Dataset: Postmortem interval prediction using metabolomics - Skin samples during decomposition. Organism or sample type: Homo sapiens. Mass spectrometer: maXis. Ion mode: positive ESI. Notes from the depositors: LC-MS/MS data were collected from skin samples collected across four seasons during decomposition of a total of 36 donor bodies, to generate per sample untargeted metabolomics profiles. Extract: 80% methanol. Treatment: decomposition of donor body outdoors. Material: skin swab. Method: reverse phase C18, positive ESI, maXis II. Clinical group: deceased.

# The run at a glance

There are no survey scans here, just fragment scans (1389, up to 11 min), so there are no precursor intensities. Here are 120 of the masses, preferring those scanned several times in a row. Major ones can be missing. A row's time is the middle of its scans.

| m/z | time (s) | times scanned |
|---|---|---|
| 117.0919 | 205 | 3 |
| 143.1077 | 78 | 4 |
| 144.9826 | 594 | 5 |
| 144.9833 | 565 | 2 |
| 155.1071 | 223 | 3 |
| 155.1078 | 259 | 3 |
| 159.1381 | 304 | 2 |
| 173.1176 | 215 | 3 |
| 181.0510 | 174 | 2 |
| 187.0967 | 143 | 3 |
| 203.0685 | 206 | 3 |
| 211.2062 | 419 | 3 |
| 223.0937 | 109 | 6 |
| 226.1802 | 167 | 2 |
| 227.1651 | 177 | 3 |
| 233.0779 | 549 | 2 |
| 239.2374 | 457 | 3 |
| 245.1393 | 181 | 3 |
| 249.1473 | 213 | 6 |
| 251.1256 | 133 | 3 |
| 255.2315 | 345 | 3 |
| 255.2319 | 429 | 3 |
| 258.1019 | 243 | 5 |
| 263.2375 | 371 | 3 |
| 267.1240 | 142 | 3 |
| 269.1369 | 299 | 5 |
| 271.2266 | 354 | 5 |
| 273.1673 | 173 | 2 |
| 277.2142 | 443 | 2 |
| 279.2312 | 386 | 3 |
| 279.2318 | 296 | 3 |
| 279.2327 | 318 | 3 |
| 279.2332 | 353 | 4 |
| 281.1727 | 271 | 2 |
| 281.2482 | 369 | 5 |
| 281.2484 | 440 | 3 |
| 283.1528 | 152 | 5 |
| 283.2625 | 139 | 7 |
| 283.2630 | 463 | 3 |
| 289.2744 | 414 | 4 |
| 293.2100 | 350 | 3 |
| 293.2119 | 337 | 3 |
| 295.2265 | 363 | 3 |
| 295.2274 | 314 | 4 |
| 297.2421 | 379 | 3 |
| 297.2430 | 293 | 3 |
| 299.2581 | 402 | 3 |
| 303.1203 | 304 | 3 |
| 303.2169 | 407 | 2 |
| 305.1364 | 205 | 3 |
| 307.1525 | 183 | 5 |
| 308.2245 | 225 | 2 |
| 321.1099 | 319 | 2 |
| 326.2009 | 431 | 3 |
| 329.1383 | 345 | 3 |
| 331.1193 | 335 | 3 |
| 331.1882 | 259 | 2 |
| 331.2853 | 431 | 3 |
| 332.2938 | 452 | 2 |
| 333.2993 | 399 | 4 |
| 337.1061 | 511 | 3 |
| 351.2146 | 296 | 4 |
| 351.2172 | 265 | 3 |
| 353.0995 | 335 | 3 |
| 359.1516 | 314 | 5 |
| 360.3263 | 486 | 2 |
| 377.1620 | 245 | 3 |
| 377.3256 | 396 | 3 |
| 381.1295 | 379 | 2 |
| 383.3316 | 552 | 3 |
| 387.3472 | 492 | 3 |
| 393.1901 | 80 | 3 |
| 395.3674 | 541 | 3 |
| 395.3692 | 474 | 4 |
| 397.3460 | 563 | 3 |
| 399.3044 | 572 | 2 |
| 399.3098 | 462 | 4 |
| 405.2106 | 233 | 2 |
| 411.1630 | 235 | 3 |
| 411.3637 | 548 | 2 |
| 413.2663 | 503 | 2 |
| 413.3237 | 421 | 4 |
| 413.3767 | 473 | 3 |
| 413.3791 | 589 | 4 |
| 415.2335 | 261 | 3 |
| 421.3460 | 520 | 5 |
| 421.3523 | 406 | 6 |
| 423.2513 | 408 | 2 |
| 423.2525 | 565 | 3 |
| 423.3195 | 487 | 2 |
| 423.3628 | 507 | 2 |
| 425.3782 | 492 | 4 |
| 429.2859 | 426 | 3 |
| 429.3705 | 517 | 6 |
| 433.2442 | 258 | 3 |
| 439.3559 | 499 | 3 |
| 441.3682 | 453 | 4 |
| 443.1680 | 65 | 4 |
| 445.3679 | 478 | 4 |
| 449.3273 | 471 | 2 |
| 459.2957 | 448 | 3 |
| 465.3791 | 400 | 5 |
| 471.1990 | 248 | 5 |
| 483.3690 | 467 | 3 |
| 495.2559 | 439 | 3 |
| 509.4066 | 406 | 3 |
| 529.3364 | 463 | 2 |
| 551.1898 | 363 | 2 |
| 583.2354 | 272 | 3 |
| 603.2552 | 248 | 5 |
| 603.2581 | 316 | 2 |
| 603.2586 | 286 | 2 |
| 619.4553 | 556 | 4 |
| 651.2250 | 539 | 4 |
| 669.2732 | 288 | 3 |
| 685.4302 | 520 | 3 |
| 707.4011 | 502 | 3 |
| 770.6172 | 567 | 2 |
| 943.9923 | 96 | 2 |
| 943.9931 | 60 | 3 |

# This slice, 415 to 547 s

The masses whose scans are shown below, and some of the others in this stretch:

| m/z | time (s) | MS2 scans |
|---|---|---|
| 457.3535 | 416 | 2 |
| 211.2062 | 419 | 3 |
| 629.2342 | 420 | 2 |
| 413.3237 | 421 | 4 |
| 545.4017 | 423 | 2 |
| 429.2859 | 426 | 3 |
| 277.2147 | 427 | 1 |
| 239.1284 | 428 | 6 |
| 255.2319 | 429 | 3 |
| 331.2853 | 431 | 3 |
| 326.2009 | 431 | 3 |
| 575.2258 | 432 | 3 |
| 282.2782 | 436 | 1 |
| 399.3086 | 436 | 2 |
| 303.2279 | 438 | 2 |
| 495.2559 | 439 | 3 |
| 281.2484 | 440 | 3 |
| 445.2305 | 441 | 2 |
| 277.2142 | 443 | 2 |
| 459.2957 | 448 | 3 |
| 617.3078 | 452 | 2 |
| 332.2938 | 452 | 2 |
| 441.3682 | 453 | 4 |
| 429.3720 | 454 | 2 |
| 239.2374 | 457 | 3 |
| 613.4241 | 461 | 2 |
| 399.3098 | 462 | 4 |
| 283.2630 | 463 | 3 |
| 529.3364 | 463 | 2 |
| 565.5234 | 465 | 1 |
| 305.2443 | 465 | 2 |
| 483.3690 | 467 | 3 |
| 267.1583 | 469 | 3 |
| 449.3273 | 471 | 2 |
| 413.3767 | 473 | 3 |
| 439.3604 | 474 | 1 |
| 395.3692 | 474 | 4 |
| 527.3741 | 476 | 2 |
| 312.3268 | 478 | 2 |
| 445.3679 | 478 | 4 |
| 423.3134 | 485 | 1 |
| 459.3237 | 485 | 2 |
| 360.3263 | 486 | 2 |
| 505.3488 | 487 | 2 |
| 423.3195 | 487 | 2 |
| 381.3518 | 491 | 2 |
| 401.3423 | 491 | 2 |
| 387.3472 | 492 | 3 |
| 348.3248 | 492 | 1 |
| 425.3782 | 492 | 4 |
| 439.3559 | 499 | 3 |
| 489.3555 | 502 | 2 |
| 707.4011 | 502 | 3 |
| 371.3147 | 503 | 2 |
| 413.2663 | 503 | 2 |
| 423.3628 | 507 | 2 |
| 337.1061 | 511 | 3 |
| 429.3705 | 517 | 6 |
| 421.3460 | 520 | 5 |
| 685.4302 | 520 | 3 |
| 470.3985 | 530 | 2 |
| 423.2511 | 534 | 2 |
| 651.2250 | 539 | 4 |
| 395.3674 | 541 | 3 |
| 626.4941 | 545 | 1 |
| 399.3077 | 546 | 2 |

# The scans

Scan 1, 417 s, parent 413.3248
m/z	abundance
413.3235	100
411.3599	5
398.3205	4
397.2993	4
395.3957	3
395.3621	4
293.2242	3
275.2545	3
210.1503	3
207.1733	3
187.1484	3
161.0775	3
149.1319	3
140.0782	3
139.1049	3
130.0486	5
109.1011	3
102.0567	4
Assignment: Ion formula probably C24H45O5+. This scan alone may not settle the call.

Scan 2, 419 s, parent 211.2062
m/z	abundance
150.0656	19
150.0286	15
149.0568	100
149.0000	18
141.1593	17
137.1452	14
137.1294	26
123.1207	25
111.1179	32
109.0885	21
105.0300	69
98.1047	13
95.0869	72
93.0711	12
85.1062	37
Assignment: Ion formula C14H27O+; adduct and structure open. This scan alone may not settle the call. Much of the strong signal is not assigned to this ion.

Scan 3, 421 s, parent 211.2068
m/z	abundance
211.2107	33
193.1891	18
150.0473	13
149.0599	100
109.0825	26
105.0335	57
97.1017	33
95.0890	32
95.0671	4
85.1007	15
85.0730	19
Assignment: Ion formula C14H27O+; adduct and structure open. This scan alone may not settle the call. Much of the strong signal is not assigned to this ion.

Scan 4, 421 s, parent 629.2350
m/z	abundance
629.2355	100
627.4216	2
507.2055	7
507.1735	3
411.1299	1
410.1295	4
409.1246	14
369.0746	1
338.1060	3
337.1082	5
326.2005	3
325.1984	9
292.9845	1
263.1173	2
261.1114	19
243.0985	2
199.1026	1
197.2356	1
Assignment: Ion formula probably C36H37O10+. Another ion of the same compound would help confirm this.
Assigned peaks: 261.1114 = C15H17O4+; 337.1082 = C20H17O5+; 369.0746 = C23H13O5+; 409.1246 = C23H21O7+; 507.2055 = C29H31O8+; 629.2355 = C36H37O10+ (precursor)

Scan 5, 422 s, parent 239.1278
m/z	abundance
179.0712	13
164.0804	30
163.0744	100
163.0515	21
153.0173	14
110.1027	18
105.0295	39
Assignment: Ion C13H19O4+, likely [M+H]+ of C13H18O4; structure open. This scan alone may not settle the call.
Assigned peaks: 153.0173 = C7H5O4+; 163.0744 = C10H11O2+; 179.0712 = C10H11O3+

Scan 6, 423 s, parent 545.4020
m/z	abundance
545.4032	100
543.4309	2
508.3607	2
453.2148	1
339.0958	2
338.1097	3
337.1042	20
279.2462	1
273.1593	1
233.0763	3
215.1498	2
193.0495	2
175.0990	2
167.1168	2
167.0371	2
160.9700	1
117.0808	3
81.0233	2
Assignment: Ion formula probably C28H58NaO8+. Another ion of the same compound would help confirm this.

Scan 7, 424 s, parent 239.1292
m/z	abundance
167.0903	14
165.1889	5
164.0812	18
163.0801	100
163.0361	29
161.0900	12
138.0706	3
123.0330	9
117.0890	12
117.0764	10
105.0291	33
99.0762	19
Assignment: Ion formula C13H19O4+; adduct and structure open. This scan alone may not settle the call. Much of the strong signal is not assigned to this ion.

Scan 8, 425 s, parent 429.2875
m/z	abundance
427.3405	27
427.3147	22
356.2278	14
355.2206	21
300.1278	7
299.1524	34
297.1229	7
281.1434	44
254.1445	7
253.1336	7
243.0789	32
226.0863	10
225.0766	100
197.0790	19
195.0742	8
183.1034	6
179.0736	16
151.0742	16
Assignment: Ion formula probably C23H41O7+. This scan alone may not settle the call.

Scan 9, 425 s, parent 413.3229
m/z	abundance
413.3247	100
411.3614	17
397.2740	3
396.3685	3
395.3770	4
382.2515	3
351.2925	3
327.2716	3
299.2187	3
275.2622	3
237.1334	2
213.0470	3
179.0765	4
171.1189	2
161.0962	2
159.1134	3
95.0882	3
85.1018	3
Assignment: Ion formula probably C24H45O5+. This scan alone may not settle the call.

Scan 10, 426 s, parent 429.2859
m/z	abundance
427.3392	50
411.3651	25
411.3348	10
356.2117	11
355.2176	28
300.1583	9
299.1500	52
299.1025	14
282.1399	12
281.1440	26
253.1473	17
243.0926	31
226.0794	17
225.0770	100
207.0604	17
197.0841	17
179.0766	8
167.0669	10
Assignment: Ion formula C23H41O7+; adduct and structure open. This scan alone may not settle the call. Much of the strong signal is not assigned to this ion.

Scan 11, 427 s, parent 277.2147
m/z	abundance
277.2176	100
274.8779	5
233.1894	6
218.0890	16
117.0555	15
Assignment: Ion formula probably C18H29O2+. This scan alone may not settle the call.

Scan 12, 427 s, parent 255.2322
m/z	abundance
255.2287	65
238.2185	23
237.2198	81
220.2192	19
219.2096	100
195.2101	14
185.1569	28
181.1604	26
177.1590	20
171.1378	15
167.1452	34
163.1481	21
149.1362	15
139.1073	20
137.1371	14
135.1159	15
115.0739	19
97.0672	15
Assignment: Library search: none. No formula scored well. Mass differences fit C2H4O2 to 195.2101.

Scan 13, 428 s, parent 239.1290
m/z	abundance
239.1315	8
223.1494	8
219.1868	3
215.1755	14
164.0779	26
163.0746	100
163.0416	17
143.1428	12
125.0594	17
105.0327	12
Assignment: Ion C13H19O4+, likely [M+H]+ of C13H18O4; structure open. Likely class: Benzene and substituted derivatives.
Assigned peaks: 105.0327 = C7H5O+; 125.0594 = C7H9O2+; 163.0746 = C10H11O2+

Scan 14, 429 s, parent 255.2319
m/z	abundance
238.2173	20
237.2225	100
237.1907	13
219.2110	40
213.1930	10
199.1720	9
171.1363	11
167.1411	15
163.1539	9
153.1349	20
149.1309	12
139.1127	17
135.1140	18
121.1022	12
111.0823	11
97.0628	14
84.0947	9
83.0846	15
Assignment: Ion formula C16H31O2+; adduct and structure open.
Assigned peaks: 83.0846 = C6H11+; 111.0823 = C7H11O+; 121.1022 = C9H13+; 139.1127 = C9H15O+; 171.1363 = C10H19O2+; 219.2110 = C16H27+; 237.2225 = C16H29O+

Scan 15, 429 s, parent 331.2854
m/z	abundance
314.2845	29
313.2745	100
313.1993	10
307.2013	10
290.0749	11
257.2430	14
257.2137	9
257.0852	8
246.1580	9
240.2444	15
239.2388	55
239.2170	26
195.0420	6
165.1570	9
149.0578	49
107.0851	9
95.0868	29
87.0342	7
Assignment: Tentatively the lipid MG 16:0 (C19H38O4, [M+H]+).
Assigned peaks: 95.0868 = C7H11+; 107.0851 = C8H11+; 239.2388 = C16H31O+; 257.2137 = C15H29O3+; 313.2745 = C19H37O3+

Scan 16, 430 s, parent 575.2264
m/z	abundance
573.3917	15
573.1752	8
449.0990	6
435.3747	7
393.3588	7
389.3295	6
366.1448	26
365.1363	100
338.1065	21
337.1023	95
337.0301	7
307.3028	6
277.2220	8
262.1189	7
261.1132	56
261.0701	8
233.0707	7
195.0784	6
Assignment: Ion C31H36NaO9+, likely [M+Na]+ of C31H36O9; structure open.
Assigned peaks: 195.0784 = C12H12NaO+; 261.1132 = C15H17O4+; 337.0301 = C16H10NaO7+; 337.1023 = C18H18NaO5+

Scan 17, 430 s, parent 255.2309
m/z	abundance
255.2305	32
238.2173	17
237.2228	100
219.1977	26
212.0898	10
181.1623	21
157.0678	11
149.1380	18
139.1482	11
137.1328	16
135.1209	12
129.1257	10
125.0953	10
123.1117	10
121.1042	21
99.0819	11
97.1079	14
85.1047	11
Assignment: Ion C16H31O2+, likely [M+H]+ of C16H30O2; structure open.

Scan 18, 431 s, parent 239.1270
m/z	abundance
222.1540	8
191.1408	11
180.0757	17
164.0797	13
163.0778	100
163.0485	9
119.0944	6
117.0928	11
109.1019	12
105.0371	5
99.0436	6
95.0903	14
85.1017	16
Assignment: Ion formula C13H19O4+; adduct and structure open. This scan alone may not settle the call. Much of the strong signal is not assigned to this ion.

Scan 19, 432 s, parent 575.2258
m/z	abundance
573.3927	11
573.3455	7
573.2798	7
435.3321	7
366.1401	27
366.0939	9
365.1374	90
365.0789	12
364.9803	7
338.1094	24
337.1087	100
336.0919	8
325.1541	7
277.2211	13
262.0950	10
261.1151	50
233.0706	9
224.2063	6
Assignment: Ion C31H36NaO9+, likely [M+Na]+ of C31H36O9; structure open. This scan alone may not settle the call.
Assigned peaks: 261.1151 = C15H17O4+; 325.1541 = C22H22NaO+; 337.1087 = C20H17O5+

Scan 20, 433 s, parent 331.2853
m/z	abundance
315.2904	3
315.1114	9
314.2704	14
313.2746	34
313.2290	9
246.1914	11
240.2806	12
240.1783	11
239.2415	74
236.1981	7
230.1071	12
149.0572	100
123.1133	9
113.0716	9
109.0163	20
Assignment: Ion formula C19H39O4+; adduct and structure open. This scan alone may not settle the call. Much of the strong signal is not assigned to this ion.

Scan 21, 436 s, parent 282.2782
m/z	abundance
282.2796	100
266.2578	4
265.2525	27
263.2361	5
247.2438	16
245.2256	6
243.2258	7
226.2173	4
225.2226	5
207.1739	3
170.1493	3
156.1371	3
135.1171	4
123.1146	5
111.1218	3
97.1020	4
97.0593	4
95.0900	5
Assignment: Ion formula C18H36NO+; adduct and structure open.
Assigned peaks: 97.1020 = C7H13+; 135.1171 = C10H15+; 156.1371 = C9H18NO+; 225.2226 = C15H29O+; 226.2173 = C14H28NO+; 247.2438 = C18H31+; 265.2525 = C18H33O+; 282.2796 = C18H36NO+ (precursor)

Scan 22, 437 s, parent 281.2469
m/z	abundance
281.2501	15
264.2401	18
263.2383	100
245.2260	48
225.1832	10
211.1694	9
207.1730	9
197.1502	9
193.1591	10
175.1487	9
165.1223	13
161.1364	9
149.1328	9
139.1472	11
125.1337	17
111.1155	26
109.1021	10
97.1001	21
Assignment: Ion formula C18H33O2+; adduct and structure open.
Assigned peaks: 97.1001 = C7H13+; 109.1021 = C8H13+; 111.1155 = C8H15+; 125.1337 = C9H17+; 139.1472 = C10H19+; 149.1328 = C11H17+; 193.1591 = C13H21O+; 207.1730 = C14H23O+; 211.1694 = C13H23O2+; 225.1832 = C14H25O2+; 245.2260 = C18H29+; 263.2383 = C18H31O+; 281.2501 = C18H33O2+ (precursor)

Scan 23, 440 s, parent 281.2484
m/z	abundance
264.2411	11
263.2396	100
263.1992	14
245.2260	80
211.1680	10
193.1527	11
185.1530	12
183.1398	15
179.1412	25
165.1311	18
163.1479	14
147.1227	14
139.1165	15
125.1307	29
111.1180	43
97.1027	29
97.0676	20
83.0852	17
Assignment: Ion formula C18H33O2+; adduct and structure open. Likely class: Fatty Acyls.
Assigned peaks: 83.0852 = C6H11+; 97.1027 = C7H13+; 111.1180 = C8H15+; 163.1479 = C12H19+; 179.1412 = C12H19O+; 183.1398 = C11H19O2+; 185.1530 = C11H21O2+; 211.1680 = C13H23O2+; 245.2260 = C18H29+; 263.2396 = C18H31O+

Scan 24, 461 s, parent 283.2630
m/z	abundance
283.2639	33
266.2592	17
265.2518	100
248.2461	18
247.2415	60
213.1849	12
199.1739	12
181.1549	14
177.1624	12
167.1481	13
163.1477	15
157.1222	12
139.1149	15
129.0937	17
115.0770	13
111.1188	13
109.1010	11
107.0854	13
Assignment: Ion formula C18H35O2+; adduct and structure open.
Assigned peaks: 107.0854 = C8H11+; 109.1010 = C8H13+; 115.0770 = C6H11O2+; 157.1222 = C9H17O2+; 213.1849 = C13H25O2+; 247.2415 = C18H31+; 265.2518 = C18H33O+; 283.2639 = C18H35O2+ (precursor)

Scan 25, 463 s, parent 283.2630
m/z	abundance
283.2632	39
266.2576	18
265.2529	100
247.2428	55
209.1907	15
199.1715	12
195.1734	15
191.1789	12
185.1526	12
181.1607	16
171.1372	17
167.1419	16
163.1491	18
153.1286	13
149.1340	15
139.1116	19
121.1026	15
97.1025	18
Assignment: Ion formula C18H35O2+; adduct and structure open.
Assigned peaks: 97.1025 = C7H13+; 121.1026 = C9H13+; 139.1116 = C9H15O+; 149.1340 = C11H17+; 153.1286 = C10H17O+; 167.1419 = C11H19O+; 171.1372 = C10H19O2+; 181.1607 = C12H21O+; 185.1526 = C11H21O2+; 195.1734 = C13H23O+; 199.1715 = C12H23O2+; 209.1907 = C14H25O+; 247.2428 = C18H31+; 265.2529 = C18H33O+; 283.2632 = C18H35O2+ (precursor)

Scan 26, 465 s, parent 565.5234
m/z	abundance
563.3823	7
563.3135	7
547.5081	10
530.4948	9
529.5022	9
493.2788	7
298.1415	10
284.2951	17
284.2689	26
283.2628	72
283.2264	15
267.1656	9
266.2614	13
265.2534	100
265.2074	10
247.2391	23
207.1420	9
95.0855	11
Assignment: Ion formula C36H69O4+; adduct and structure open.
Assigned peaks: 95.0855 = C7H11+; 265.2534 = C18H33O+; 283.2264 = C17H31O3+; 283.2628 = C18H35O2+; 529.5022 = C36H65O2+; 547.5081 = C36H67O3+

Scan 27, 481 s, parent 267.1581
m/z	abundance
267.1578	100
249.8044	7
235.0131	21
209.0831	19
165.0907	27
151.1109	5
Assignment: Ion formula C15H23O4+; adduct and structure open.
Assigned peaks: 151.1109 = C10H15O+; 165.0907 = C10H13O2+; 209.0831 = C11H13O4+; 267.1578 = C15H23O4+ (precursor)

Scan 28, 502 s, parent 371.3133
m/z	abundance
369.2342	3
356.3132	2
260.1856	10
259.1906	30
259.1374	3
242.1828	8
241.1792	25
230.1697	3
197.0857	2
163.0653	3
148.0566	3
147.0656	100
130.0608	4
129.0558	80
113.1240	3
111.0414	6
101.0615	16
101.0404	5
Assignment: Tentative: Di(2-ethylhexyl) adipate (C22H42O4, [M+H]+), CCCCC(CC)COC(=O)CCCCC(=O)OCC(CC)CCCC, or a close isomer.
Assigned peaks: 101.0615 = C5H9O2+; 129.0558 = C6H9O3+; 147.0656 = C6H11O4+; 241.1792 = C14H25O3+; 259.1906 = C14H27O4+

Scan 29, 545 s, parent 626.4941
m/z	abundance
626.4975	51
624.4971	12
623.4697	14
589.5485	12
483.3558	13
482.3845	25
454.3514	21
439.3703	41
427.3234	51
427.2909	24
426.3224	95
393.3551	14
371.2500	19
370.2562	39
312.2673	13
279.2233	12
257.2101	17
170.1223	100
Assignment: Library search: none. No formula scored well.

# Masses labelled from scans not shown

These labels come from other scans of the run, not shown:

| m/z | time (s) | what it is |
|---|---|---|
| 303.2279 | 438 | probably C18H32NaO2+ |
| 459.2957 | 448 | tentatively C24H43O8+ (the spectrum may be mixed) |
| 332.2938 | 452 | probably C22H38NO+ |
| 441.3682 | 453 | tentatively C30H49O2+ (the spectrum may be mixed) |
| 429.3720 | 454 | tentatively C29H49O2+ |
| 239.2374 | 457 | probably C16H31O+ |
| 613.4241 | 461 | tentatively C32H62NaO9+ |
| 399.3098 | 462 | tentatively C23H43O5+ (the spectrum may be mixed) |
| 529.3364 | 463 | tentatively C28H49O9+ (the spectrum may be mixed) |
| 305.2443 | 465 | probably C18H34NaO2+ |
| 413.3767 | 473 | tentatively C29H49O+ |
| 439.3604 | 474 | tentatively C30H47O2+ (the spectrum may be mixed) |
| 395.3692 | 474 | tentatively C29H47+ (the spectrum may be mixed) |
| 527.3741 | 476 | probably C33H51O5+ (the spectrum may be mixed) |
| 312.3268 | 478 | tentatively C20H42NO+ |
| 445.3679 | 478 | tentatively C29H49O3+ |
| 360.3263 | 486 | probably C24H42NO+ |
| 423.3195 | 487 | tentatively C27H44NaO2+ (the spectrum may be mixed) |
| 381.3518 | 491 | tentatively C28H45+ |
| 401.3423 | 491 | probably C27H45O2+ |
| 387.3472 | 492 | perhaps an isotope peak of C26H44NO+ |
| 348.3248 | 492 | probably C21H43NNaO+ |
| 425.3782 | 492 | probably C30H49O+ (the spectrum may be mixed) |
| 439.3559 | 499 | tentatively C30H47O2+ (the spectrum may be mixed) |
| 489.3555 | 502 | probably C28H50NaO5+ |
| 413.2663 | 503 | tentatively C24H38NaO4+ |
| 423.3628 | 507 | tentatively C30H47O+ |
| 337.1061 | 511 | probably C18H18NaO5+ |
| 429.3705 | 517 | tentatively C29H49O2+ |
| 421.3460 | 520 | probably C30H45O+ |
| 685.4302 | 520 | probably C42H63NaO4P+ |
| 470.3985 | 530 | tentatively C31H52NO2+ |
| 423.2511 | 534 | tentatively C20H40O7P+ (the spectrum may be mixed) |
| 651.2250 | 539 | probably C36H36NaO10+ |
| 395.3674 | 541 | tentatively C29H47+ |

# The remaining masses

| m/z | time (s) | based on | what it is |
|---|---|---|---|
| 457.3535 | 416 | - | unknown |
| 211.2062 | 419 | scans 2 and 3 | probably C14H27O+ (the spectrum may be mixed) |
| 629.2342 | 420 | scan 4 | tentatively C36H37O10+ |
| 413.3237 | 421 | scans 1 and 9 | tentatively C24H45O5+ |
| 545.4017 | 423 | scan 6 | tentatively C28H58NaO8+ |
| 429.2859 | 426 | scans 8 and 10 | tentatively C23H41O7+ |
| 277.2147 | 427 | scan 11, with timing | tentatively C18H29O2+, though it may just be [M+Na]+ of the molecule that gives 255.2319 (C16H30O2) |
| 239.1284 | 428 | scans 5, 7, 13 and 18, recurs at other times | probably C13H18O4 [M+H]+ (perhaps background, or a peak's tail) |
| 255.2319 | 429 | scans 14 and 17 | probably C16H30O2 [M+H]+ |
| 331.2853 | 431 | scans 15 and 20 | tentatively MG 16:0, C19H38O4 [M+H]+ |
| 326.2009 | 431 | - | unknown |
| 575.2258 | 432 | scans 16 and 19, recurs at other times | probably C31H36O9 [M+Na]+ (perhaps background, or a peak's tail) |
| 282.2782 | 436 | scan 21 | C18H36NO+ |
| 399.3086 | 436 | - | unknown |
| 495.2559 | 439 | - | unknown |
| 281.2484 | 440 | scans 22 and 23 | C18H33O2+ |
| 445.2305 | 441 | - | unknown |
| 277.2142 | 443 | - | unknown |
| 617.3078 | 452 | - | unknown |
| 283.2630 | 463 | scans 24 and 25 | C18H35O2+ |
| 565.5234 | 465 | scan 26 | C36H69O4+ |
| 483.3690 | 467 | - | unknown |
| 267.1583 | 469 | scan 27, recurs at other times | C15H23O4+ (perhaps background, or a peak's tail) |
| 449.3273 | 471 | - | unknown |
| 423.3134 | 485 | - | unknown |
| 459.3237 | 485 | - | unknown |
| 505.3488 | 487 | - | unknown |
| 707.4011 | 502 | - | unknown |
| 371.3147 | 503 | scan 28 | tentatively Di(2-ethylhexyl) adipate or an isomer, C22H42O4 [M+H]+, usually a lab contaminant |
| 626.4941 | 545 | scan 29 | unknown |
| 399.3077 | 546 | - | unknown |